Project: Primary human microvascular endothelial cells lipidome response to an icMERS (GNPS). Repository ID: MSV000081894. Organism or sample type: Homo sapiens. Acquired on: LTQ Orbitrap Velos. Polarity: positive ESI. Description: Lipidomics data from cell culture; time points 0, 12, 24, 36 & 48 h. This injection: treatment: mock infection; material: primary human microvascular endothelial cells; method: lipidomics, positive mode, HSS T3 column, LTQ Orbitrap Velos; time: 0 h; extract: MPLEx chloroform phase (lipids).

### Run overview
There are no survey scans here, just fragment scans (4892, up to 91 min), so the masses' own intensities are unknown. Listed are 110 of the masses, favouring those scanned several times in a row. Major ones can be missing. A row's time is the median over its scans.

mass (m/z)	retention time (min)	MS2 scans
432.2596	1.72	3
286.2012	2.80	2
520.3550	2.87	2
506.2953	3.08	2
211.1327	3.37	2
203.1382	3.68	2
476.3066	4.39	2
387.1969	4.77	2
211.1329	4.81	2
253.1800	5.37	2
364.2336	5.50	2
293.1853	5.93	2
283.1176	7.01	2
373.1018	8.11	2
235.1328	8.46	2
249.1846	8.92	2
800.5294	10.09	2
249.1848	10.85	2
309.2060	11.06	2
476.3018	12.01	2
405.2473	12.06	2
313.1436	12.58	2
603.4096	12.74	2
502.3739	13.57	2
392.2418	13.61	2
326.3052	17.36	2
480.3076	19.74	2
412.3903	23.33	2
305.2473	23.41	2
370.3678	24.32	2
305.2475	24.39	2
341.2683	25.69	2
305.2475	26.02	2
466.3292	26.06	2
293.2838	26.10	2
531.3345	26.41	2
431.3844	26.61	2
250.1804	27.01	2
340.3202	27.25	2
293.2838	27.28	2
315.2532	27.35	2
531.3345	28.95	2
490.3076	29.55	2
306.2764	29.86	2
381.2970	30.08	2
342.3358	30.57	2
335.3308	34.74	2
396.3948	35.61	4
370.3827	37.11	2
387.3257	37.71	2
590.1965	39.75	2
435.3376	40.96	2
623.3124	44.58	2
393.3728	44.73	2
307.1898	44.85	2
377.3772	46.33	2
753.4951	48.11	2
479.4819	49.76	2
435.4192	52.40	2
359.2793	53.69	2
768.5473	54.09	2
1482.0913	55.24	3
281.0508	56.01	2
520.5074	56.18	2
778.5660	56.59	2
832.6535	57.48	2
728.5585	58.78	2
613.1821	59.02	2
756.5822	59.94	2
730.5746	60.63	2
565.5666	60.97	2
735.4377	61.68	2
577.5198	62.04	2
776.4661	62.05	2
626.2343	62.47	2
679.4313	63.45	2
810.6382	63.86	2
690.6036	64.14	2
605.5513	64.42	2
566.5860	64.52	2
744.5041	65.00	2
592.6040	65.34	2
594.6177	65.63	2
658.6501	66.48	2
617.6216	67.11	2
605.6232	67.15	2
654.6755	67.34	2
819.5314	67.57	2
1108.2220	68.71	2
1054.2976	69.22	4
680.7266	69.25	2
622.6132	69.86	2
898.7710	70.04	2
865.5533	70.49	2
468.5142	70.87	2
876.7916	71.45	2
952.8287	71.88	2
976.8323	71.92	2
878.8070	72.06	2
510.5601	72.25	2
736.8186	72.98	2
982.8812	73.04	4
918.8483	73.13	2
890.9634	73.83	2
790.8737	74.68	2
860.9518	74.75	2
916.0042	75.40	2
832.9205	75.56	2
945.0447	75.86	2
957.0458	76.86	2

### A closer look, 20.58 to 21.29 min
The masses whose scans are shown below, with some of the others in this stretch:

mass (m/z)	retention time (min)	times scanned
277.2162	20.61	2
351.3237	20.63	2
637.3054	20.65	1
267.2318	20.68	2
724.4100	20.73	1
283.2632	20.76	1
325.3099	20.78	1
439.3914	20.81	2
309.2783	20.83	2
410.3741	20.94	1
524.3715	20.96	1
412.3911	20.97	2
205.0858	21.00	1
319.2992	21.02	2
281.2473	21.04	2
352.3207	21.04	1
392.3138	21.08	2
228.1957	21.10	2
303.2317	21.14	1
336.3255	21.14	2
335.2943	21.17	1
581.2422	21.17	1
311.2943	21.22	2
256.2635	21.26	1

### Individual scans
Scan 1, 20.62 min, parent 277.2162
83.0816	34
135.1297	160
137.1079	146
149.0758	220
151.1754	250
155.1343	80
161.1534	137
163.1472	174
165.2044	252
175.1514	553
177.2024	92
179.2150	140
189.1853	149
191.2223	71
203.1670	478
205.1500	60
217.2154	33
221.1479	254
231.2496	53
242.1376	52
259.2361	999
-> Ion formula C18H29O2+; adduct and structure open. A better scan would help confirm this. Much of the strong signal is not assigned to this ion.

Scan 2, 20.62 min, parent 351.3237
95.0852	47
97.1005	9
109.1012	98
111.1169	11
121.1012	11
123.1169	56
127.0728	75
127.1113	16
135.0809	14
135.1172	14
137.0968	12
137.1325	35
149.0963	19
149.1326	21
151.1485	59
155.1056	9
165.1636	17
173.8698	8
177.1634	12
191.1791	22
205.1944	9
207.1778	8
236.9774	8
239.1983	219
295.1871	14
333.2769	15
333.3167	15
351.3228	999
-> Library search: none. Formula candidates: C21H44NaO2+, score 0.17. By mass alone: 151.1485 C11H19+, 137.1325 C10H17+, 123.1169 C9H15+, 109.1012 C8H13+, 95.0852 C7H11+.

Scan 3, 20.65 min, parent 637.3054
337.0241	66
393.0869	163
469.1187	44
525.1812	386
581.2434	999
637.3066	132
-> Tentative composition C33H51O8P2+. Another ion of the same compound would help confirm this.

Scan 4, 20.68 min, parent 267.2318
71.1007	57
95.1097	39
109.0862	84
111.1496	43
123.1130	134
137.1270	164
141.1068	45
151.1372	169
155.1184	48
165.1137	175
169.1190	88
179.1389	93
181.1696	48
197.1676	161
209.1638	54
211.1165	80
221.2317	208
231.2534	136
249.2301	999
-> Ion formula C17H31O2+; adduct and structure open. A better scan would help confirm this. Much of the strong signal is not assigned to this ion.

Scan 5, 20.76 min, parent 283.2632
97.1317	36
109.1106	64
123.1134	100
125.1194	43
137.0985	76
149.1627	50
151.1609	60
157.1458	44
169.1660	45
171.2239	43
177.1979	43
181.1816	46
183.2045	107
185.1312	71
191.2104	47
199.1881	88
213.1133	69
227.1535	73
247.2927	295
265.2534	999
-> A weak lead: FA 18:1, C18H34O2, [M+H]+.

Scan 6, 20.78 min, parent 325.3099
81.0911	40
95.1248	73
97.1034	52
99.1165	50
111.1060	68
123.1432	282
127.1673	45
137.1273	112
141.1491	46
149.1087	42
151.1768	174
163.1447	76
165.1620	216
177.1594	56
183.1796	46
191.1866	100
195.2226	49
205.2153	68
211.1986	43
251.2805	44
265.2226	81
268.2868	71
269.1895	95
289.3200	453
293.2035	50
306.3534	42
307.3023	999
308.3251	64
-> Tentative composition C21H41O2+. Much of the strong signal is not assigned to this ion.

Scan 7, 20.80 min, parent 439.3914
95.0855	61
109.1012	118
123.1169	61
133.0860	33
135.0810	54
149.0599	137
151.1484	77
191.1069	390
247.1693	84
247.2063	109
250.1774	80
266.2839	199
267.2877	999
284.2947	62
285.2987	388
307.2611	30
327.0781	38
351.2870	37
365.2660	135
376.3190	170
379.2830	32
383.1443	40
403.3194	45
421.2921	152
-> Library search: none. Formula: undetermined. By mass alone: 151.1484 C11H19+, 135.0810 C9H11O+, 123.1169 C9H15+, 109.1012 C8H13+, 95.0855 C7H11+.

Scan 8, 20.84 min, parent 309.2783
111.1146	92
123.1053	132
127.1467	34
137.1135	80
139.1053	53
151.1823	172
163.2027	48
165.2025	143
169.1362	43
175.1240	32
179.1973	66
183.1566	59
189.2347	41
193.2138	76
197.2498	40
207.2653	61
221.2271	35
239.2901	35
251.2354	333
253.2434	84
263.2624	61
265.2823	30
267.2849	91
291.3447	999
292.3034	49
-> Ion formula C20H37O2+; adduct and structure open. A better scan would help confirm this. Much of the strong signal is not assigned to this ion.

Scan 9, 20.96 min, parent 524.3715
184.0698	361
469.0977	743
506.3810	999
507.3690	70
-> Ion formula C26H55NO7P+; adduct and structure open. Much of the strong signal is not assigned to this ion.

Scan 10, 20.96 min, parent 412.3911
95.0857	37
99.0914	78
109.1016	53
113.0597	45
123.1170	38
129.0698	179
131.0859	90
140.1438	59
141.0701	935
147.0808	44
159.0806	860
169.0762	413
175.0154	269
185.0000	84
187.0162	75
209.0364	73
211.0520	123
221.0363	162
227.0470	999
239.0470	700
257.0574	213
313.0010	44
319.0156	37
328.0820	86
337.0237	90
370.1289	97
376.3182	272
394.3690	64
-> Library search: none. Formula: undetermined. By mass alone: 141.0701 C11H9+, 140.1438 C9H18N+, 131.0859 C10H11+, 129.0698 C10H9+, 99.0914 C5H11N2+.

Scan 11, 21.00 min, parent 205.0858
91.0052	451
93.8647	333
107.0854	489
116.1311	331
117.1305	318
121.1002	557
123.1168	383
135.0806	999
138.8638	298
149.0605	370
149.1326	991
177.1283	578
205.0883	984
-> Tentative composition C12H13O3+.

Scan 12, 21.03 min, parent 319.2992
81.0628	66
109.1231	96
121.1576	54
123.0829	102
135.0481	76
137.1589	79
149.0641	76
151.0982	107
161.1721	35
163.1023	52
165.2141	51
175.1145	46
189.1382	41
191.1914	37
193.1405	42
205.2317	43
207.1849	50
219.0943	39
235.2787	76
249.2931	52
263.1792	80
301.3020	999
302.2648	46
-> Ion formula C22H39O+; adduct and structure open. A better scan would help confirm this. Much of the strong signal is not assigned to this ion.

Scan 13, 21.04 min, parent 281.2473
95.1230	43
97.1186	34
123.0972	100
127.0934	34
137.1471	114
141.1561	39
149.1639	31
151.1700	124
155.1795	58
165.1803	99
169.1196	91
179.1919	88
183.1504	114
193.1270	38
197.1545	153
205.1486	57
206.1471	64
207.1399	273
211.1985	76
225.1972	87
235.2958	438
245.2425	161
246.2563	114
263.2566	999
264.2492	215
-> Tentative composition C18H33O2+. Much of the strong signal is not assigned to this ion.

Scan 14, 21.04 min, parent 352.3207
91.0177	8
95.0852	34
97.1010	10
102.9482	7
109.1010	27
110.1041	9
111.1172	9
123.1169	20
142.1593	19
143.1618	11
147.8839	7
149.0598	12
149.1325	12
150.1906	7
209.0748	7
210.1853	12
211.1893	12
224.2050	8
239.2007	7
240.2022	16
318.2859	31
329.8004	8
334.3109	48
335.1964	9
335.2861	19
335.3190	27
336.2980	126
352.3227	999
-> Ion formula C22H42NO2+; adduct and structure open.

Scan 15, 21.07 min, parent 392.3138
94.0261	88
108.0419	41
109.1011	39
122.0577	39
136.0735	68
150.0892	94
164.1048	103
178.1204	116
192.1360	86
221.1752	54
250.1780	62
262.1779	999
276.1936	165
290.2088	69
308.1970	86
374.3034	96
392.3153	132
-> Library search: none. Formula candidates: C22H43NNaO3+, score 0.09.

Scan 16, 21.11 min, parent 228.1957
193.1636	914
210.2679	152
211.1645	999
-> Ion formula C13H26NO2+; adduct and structure open. A better scan would help confirm this. Much of the strong signal is not assigned to this ion.

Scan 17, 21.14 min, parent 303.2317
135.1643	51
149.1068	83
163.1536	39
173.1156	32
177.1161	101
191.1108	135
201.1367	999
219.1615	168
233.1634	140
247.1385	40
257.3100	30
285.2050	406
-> Ion formula C20H31O2+; adduct and structure open. A better scan would help confirm this. Much of the strong signal is not assigned to this ion.

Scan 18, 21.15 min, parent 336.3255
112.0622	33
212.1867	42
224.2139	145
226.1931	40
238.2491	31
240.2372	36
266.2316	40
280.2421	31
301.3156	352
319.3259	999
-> Ion formula C22H42NO+; adduct and structure open. A better scan would help confirm this.

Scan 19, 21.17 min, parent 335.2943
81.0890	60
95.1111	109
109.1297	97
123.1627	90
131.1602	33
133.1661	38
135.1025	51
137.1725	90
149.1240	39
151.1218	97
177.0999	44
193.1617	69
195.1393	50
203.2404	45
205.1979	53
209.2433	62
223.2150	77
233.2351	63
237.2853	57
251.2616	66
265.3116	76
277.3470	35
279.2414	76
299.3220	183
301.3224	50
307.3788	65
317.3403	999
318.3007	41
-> Ion formula C22H39O2+; adduct and structure open. A better scan would help confirm this. Much of the strong signal is not assigned to this ion.

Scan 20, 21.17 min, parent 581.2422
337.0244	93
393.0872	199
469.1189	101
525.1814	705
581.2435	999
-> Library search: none. Formula candidates: C29H43O8P2+, score 0.11. Neutral losses: C4H8 to 525.1814.

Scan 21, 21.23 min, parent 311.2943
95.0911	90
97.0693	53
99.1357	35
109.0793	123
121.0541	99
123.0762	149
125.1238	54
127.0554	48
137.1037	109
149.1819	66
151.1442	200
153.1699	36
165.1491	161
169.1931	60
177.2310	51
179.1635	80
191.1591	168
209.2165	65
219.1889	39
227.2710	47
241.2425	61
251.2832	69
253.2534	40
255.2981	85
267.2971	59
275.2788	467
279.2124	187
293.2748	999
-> Tentative composition C20H39O2+. A better scan would help confirm this. Much of the strong signal is not assigned to this ion.

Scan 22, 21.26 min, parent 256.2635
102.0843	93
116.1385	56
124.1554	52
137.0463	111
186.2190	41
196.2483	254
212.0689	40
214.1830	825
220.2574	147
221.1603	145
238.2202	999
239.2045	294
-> Tentative composition C16H34NO+. Much of the strong signal is not assigned to this ion.

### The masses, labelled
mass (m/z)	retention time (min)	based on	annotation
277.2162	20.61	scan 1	probably C18H29O2+ (the spectrum may be mixed)
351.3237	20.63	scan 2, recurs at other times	unassigned (perhaps background, or a peak's tail)
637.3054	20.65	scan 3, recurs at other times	tentatively C33H51O8P2+ (perhaps background, or a peak's tail)
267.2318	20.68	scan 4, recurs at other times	probably C17H31O2+ (the spectrum may be mixed) (perhaps background, or a peak's tail)
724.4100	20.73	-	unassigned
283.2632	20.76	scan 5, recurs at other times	tentatively FA 18:1, C18H34O2 [M+H]+ (perhaps background, or a peak's tail)
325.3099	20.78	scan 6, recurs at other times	tentatively C21H41O2+ (the spectrum may be mixed) (perhaps background, or a peak's tail)
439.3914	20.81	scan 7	unassigned
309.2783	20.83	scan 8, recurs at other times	probably C20H37O2+ (the spectrum may be mixed) (perhaps background, or a peak's tail)
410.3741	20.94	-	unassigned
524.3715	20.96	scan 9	probably C26H55NO7P+ (the spectrum may be mixed)
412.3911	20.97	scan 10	unassigned
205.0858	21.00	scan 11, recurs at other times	tentatively C12H13O3+ (perhaps background, or a peak's tail)
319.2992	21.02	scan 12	probably C22H39O+ (the spectrum may be mixed)
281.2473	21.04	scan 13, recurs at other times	tentatively C18H33O2+ (the spectrum may be mixed) (perhaps background, or a peak's tail)
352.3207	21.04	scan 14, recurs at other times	probably C22H42NO2+ (perhaps background, or a peak's tail)
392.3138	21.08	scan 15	unassigned
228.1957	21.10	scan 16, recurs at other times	probably C13H26NO2+ (the spectrum may be mixed) (perhaps background, or a peak's tail)
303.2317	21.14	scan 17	probably C20H31O2+ (the spectrum may be mixed)
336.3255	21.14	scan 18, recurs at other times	probably C22H42NO+ (perhaps background, or a peak's tail)
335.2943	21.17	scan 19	probably C22H39O2+ (the spectrum may be mixed)
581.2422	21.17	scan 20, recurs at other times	unassigned (perhaps background, or a peak's tail)
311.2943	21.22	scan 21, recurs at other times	tentatively C20H39O2+ (the spectrum may be mixed) (perhaps background, or a peak's tail)
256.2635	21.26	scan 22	tentatively C16H34NO+ (the spectrum may be mixed)